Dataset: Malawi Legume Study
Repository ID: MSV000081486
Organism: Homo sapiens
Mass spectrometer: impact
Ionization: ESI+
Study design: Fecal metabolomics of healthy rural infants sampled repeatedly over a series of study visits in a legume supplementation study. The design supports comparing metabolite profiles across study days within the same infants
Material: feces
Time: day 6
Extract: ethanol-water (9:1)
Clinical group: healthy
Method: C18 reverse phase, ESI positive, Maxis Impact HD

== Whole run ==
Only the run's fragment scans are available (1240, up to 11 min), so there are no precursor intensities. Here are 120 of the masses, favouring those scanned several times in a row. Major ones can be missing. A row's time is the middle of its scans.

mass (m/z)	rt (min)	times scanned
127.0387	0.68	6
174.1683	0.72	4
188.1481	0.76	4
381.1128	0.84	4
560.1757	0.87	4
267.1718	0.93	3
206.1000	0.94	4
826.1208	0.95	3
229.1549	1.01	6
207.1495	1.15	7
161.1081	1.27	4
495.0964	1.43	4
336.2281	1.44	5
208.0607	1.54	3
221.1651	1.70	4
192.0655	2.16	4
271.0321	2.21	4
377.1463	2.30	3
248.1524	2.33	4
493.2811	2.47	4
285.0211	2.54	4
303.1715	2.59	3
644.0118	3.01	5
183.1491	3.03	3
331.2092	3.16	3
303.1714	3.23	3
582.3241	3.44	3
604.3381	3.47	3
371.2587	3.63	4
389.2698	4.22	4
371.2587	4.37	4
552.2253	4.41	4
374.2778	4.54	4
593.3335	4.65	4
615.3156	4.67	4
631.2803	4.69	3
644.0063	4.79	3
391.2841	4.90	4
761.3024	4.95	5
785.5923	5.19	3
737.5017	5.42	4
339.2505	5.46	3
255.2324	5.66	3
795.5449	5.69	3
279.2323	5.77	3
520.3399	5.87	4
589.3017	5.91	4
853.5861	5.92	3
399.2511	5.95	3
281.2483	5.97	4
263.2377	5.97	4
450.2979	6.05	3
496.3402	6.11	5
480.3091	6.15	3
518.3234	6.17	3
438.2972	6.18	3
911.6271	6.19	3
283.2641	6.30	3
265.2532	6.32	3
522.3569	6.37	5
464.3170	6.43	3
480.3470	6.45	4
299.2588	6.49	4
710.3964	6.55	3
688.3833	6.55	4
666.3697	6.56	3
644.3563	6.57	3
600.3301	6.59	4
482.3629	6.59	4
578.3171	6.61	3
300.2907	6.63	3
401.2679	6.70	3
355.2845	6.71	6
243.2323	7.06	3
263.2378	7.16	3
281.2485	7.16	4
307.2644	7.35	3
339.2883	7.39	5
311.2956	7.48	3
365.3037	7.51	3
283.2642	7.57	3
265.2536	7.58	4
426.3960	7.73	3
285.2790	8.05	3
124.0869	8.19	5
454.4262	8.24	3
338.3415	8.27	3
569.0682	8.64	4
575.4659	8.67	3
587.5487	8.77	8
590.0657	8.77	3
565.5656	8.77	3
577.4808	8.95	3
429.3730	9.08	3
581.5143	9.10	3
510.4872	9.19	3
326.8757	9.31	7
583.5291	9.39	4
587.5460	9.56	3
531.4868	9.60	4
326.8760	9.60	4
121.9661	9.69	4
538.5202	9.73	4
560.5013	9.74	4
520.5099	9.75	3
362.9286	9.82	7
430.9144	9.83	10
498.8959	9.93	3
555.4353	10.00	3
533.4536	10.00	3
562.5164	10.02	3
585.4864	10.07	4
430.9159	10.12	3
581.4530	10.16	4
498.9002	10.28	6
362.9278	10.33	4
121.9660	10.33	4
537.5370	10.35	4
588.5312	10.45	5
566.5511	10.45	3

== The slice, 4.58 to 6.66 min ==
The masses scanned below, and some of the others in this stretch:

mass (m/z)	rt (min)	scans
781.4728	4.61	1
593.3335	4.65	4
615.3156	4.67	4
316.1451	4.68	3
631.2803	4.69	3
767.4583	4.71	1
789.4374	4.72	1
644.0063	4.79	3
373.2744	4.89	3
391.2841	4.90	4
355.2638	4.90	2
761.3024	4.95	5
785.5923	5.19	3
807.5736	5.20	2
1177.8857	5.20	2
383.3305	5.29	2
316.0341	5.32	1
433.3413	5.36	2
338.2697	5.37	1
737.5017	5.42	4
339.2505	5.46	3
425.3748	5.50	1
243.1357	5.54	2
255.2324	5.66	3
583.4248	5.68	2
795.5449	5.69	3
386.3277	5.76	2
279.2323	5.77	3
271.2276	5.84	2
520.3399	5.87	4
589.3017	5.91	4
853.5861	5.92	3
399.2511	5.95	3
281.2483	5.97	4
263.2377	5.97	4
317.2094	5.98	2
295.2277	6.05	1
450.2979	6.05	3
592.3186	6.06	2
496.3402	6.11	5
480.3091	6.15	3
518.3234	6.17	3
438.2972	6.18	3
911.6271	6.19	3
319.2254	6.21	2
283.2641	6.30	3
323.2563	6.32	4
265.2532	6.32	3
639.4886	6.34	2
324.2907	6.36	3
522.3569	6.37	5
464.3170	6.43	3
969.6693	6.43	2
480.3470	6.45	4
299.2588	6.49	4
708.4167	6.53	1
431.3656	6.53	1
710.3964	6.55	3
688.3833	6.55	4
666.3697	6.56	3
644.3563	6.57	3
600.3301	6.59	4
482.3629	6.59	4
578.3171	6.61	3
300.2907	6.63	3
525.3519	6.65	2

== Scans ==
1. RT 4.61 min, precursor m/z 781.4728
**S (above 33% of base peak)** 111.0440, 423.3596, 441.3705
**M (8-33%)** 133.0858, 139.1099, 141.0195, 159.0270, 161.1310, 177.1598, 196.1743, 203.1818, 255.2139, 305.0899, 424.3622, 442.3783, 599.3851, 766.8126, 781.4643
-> Ion formula C42H69O13+; adduct and structure open. Confidence 0.92.
Fragment ions:
- 111.0440 C6H7O2+
- 133.0858 C6H13O3+
- 141.0195 C6H5O4+
- 305.0899 C12H17O9+
- 441.3705 C30H49O2+
- 599.3851 C32H55O10+ loss of C10H14O3

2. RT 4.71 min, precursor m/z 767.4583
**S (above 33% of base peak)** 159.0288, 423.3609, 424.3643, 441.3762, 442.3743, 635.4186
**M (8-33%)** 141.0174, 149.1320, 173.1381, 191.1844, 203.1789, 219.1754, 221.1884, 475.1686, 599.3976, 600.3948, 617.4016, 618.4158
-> Tentatively Soyasaponin IV, CC1(C)CC(O)C2(C)CCC3(C)C(=CCC4C5(C)CCC(OC6OC(C(=O)O)C(O)C(O)C6OC6OCC(O)C(O)C6O)C(C)(CO)C5CCC43C)C2C1 or a related isomer (C41H66O13, [M+H]+). Confidence 0.55.
Fragment ions:
- 141.0174 C6H5O4+
- 149.1320 C11H17+
- 159.0288 C6H7O5+
- 203.1789 C15H23+
- 219.1754 C15H23O+
- 423.3609 C30H47O+
- 441.3762 C30H49O2+
- 635.4186 C36H59O9+ loss of C5H8O4
Candidates for C41H66O13 [M+H]+, with the chance of each:
- Soyasaponin IV, CC1(C)CC(O)C2(C)CCC3(C)C(=CCC4C5(C)CCC(OC6OC(C(=O)O)C(O)C(O)C6OC6OCC(O)C(O)C6O)C(C)(CO)C5CCC43C)C2C1 (0.16)
- something else (0.84)

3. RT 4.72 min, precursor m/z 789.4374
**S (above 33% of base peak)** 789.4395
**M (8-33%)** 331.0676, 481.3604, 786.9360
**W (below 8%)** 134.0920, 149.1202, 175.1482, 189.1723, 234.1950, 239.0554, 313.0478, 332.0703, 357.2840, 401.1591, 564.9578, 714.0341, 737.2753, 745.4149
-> Elutes with scan 2, and together they fit one molecule, C41H66O13, as [M+H]+ there and [M+Na]+ here. Tentatively Soyasaponin IV, CC1(C)CC(O)C2(C)CCC3(C)C(=CCC4C5(C)CCC(OC6OC(C(=O)O)C(O)C(O)C6OC6OCC(O)C(O)C6O)C(C)(CO)C5CCC43C)C2C1 or a related isomer (C41H66O13, [M+Na]+). Another ion of the same compound would help confirm this. Confidence 0.53.
Fragment ions:
- 175.1482 C13H19+
- 239.0554 C11H11O6+
- 331.0676 C13H15O10+
- 789.4395 C41H66NaO13+ precursor

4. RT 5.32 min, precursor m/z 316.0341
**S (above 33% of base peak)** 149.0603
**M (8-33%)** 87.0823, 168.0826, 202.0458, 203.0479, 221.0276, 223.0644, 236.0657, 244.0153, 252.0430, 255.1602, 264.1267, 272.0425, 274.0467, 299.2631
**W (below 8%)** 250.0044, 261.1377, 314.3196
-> [M+H]+ of C14H9ClF3NO2; best candidate, uncertain: Efavirenz, O=C1Nc2ccc(Cl)cc2C(C#CC2CC2)(C(F)(F)F)O1. Confidence 0.56.
Fragment ions:
- 149.0603 C9H9O2+ loss of C5HClF3N
- 168.0826 C12H10N+ loss of C2ClF3O2
- 202.0458 C12H6F2N+ loss of C2H4ClFO2
- 244.0153 C11H6ClF3N+ loss of C3H4O2
Candidates for C14H9ClF3NO2 [M+H]+, with the chance of each:
- Efavirenz, O=C1Nc2ccc(Cl)cc2C(C#CC2CC2)(C(F)(F)F)O1 (0.56)
- something else (0.44)

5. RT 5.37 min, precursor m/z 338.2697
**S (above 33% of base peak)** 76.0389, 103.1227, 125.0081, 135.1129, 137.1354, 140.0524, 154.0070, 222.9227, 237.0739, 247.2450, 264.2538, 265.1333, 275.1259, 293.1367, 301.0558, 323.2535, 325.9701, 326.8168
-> Tentative composition C20H36NO3+.

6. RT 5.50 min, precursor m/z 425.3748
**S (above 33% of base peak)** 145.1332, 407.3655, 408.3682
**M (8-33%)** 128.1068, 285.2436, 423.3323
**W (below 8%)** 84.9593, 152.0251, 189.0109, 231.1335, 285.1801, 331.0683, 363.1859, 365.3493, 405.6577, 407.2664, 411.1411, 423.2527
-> Ion formula C25H49N2O3+; adduct and structure open. Confidence 0.93.
Fragment ions:
- 128.1068 C7H14NO+
- 145.1332 C7H17N2O+
- 285.2436 C17H33O3+ loss of C8H16N2
- 407.3655 C25H47N2O2+ loss of H2O

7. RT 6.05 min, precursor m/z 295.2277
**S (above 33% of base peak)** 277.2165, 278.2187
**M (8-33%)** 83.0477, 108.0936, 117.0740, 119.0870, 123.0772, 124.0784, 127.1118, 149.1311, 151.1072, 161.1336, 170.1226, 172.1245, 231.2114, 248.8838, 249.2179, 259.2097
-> Ion formula C18H31O3+; adduct and structure open. Confidence 1.00.
Fragment ions:
- 119.0870 C9H11+ loss of C9H20O3
- 127.1118 C8H15O+ loss of C10H16O2
- 161.1336 C12H17+ loss of C6H14O3
- 231.2114 C17H27+ loss of CH2O2 + H2O
- 277.2165 C18H29O2+ loss of H2O

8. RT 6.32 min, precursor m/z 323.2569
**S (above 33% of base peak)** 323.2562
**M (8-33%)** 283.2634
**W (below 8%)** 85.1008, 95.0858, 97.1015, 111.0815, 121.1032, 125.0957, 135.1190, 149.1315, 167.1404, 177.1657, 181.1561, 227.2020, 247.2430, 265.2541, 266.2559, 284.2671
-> Tentative composition C18H36NaO3+. Confidence 0.85.
Fragment ions:
- 85.1008 C6H13+
- 95.0858 C7H11+
- 97.1015 C7H13+
- 111.0815 C7H11O+
- 125.0957 C8H13O+
- 167.1404 C9H20NaO+ loss of C9H16O2
- 177.1657 C13H21+
- 181.1561 C10H22NaO+ loss of C8H14O2
- 227.2020 C14H27O2+ loss of C4H9NaO
- 247.2430 C18H31+
- 265.2541 C18H33O+
- 283.2634 C18H35O2+ loss of HNaO
- 323.2562 C18H36NaO3+ precursor

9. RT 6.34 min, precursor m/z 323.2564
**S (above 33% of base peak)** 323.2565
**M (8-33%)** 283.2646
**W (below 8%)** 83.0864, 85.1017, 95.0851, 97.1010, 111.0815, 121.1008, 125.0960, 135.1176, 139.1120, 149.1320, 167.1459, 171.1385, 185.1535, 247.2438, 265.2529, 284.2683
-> Tentative composition C18H36NaO3+. Confidence 0.85.
Fragment ions:
- 83.0864 C6H11+
- 85.1017 C6H13+
- 95.0851 C7H11+
- 97.1010 C7H13+
- 111.0815 C7H11O+
- 121.1008 C9H13+
- 125.0960 C8H13O+
- 135.1176 C10H15+
- 139.1120 C9H15O+
- 149.1320 C11H17+
- 171.1385 C10H19O2+ loss of C8H17NaO
- 185.1535 C11H21O2+ loss of C7H15NaO
- 247.2438 C18H31+
- 283.2646 C18H35O2+ loss of HNaO
- 323.2565 C18H36NaO3+ precursor

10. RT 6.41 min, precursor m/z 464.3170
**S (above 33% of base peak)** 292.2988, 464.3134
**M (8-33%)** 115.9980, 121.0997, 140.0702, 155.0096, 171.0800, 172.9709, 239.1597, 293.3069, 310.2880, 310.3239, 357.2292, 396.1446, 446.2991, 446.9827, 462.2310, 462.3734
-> Ion formula C23H47NO6P+; adduct and structure open. A better scan would help confirm this.

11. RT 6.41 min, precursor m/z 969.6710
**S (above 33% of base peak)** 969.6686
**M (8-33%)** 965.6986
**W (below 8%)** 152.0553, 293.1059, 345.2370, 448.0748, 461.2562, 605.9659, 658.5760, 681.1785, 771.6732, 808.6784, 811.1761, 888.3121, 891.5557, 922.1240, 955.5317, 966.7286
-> Ion formula C48H98NaO17+; adduct and structure open. Another ion of the same compound would help confirm this.

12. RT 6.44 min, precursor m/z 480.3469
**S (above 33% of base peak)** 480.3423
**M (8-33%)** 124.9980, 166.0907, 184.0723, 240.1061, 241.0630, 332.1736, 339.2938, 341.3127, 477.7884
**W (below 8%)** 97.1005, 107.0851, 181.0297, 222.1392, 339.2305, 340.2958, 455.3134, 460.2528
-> Tentative composition C24H51NO6P+.

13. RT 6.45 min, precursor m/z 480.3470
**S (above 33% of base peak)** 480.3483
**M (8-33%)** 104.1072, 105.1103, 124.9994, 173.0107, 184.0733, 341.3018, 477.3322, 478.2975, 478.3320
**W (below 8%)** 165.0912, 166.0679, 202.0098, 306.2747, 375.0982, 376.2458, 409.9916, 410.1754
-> Tentatively the lipid LPC O-16:1 (C24H50NO6P, [M+H]+).

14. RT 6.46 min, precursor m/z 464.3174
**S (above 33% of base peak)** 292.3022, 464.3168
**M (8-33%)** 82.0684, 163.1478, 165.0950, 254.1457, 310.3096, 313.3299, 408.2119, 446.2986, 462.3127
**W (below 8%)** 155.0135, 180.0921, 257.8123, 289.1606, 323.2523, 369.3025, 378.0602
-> Ion formula C23H47NO6P+; adduct and structure open. A better scan would help confirm this.

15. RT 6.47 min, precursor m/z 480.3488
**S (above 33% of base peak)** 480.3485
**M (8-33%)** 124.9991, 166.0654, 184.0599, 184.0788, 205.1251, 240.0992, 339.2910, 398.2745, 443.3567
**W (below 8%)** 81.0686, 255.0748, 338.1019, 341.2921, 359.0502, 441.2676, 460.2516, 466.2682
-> Tentative composition C24H51NO6P+. A better scan would help confirm this.

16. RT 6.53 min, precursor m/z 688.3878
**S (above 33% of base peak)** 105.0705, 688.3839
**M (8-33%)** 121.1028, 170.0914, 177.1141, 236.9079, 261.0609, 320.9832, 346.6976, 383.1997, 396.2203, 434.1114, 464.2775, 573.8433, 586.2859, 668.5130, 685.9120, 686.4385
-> By mass alone: 121.1028 C9H13+, 105.0705 C8H9+. No confident formula. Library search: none.

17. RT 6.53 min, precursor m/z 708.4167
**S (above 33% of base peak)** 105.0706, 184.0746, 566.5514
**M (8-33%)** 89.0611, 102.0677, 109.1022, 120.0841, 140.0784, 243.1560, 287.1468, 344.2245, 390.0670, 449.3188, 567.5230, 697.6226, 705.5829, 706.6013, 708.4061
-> By mass alone: 109.1022 C8H13+, 105.0706 C8H9+, 89.0611 C4H9O2+. No confident formula. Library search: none.

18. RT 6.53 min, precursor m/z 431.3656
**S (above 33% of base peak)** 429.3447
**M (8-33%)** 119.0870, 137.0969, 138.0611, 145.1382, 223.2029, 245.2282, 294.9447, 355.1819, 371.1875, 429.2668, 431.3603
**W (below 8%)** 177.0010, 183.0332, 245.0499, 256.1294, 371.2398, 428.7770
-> By mass alone: 119.0870 C9H11+. No confident formula. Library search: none.

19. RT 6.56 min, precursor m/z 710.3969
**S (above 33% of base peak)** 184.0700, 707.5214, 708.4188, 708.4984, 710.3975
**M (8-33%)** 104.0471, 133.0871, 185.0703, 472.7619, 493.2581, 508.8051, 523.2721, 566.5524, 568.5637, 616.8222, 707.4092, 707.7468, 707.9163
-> By mass alone: 133.0871 C6H13O3+. No confident formula. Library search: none.

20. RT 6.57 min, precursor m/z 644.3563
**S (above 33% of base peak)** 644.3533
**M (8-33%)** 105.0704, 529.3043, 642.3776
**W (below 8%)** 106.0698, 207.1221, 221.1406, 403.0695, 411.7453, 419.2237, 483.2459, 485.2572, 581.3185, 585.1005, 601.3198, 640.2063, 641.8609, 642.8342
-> By mass alone: 105.0704 C8H9+. No confident formula. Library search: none.

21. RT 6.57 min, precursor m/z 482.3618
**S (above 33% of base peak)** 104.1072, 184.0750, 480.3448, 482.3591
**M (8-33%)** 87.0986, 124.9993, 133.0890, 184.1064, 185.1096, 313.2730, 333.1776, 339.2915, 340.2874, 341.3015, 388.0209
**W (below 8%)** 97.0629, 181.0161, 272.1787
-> Ion formula C24H53NO6P+; adduct and structure open. A better scan would help confirm this.

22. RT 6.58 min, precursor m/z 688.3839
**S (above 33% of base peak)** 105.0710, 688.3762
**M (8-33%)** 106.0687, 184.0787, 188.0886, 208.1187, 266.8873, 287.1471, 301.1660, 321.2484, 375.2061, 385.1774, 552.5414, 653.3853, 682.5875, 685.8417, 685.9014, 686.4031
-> By mass alone: 105.0710 C8H9+. No confident formula. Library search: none.

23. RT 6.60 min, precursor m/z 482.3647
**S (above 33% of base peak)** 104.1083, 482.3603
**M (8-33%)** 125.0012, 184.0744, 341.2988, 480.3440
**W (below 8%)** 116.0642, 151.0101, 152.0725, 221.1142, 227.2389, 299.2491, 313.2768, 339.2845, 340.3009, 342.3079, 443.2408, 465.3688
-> Likely the lipid LPC O-16:0 (C24H52NO6P, [M+H]+). A better scan would help confirm this. Confidence 0.72.
Fragment ions:
- 104.1083 C5H14NO+
- 125.0012 C2H6O4P+
- 184.0744 C5H15NO4P+
- 227.2389 C15H31O+
- 482.3603 C24H53NO6P+ precursor

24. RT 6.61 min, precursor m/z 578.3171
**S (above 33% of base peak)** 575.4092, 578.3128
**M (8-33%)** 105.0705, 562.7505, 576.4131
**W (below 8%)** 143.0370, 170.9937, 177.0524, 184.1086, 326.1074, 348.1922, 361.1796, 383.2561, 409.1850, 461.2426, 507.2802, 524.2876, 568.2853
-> Precursor loses 3 H2O to 524.2876. By mass alone: 105.0705 C8H9+. No confident formula. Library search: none.

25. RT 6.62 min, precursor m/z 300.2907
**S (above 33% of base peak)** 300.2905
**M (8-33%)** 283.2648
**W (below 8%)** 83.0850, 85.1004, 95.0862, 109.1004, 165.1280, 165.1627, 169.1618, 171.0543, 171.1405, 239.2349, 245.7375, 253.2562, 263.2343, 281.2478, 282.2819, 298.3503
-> Tentatively Palmitoylethanolamide, CCCCCCCCCCCCCCCC(=O)NCCO or a related isomer (C18H37NO2, [M+H]+). Confidence 0.68.
Fragment ions:
- 83.0850 C6H11+
- 85.1004 C6H13+
- 95.0862 C7H11+
- 109.1004 C8H13+
- 165.1280 C11H17O+
- 282.2819 C18H36NO+ loss of H2O
- 283.2648 C18H35O2+ loss of NH3
- 300.2905 C18H38NO2+ precursor
Candidates for C18H37NO2 [M+H]+, with the chance of each:
- Palmitoylethanolamide, CCCCCCCCCCCCCCCC(=O)NCCO (0.26)
- something else (0.74)

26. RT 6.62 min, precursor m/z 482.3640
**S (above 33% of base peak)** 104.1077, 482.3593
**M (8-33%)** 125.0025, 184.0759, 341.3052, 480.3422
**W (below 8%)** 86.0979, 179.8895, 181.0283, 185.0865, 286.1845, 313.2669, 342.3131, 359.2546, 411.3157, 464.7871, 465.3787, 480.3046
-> Ion formula C24H53NO6P+; adduct and structure open. A better scan would help confirm this.

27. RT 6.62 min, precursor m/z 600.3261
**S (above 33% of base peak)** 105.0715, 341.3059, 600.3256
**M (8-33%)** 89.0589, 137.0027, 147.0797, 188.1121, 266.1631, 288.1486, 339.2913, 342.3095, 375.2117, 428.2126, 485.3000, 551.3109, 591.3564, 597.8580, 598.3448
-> By mass alone: 105.0715 C8H9+, 89.0589 C4H9O2+. No confident formula. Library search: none.

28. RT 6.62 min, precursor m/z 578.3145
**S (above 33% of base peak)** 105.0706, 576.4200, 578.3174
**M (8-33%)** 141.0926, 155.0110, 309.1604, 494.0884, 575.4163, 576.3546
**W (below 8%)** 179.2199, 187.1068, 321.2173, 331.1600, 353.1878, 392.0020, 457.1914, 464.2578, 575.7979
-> By mass alone: 141.0926 C8H13O2+, 105.0706 C8H9+. No confident formula. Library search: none.

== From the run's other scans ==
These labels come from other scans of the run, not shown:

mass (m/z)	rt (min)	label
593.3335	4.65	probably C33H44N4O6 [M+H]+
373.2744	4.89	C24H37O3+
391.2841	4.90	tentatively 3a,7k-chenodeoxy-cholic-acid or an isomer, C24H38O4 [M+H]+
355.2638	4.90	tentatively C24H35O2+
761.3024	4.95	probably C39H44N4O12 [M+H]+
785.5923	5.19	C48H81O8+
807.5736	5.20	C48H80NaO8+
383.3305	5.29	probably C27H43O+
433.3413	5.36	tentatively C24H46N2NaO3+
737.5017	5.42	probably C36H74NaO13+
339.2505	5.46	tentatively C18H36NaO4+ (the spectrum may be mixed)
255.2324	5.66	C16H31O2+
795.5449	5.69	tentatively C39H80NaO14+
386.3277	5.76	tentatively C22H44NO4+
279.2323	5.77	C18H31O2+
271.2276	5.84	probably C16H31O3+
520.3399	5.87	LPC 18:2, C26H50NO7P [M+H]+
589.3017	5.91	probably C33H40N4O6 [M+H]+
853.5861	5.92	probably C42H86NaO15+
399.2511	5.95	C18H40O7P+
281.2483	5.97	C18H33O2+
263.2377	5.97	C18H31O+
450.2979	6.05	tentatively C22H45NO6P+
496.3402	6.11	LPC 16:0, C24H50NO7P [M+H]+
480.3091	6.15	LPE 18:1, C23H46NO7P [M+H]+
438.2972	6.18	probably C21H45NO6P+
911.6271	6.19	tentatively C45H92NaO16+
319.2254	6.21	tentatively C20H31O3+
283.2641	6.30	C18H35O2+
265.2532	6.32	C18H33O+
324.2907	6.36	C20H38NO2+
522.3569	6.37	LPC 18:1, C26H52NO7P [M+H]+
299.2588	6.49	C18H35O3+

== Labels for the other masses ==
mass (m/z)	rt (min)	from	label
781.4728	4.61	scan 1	C42H69O13+
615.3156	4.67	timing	probably [M+Na]+ of the molecule that gives 593.3335 (C33H44N4O6)
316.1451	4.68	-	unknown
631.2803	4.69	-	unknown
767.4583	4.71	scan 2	tentatively Soyasaponin IV or an isomer, C41H66O13 [M+H]+
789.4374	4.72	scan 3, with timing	probably [M+Na]+ of the molecule that gives 767.4583 (tentatively Soyasaponin IV or an isomer)
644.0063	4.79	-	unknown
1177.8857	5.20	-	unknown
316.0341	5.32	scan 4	tentatively Efavirenz, C14H9ClF3NO2 [M+H]+
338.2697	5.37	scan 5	tentatively C20H36NO3+
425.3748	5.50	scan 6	C25H49N2O3+
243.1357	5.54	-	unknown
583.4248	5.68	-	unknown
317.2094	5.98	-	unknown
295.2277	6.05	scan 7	C18H31O3+
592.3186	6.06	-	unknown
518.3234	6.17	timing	probably [M+Na]+ of the molecule that gives 496.3402 (LPC 16:0)
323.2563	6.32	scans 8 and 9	tentatively C18H36NaO3+
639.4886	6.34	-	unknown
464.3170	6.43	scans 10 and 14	probably C23H47NO6P+
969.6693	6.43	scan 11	probably C48H98NaO17+
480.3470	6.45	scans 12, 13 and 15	tentatively LPC O-16:1, C24H50NO6P [M+H]+
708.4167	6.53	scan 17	unknown
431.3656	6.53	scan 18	unknown
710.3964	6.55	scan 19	unknown
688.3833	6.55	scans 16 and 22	unknown
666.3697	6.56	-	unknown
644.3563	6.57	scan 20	unknown
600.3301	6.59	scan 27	unknown
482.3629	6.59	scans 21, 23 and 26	likely LPC O-16:0, C24H52NO6P [M+H]+
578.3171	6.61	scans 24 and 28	unknown
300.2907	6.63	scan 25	tentatively Palmitoylethanolamide or an isomer, C18H37NO2 [M+H]+
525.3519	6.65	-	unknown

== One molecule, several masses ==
- At 4.65 min, 2 masses probably come from one molecule, C33H44N4O6: 593.3335 [M+H]+ and 615.3156 [M+Na]+.
- At 4.71 min, 2 masses probably come from one molecule, tentatively Soyasaponin IV or an isomer (C41H66O13): 767.4583 [M+H]+ and 789.4374 [M+Na]+.
- At 6.11 min, 2 masses probably come from one molecule, LPC 16:0 (C24H50NO7P): 496.3402 [M+H]+ and 518.3234 [M+Na]+.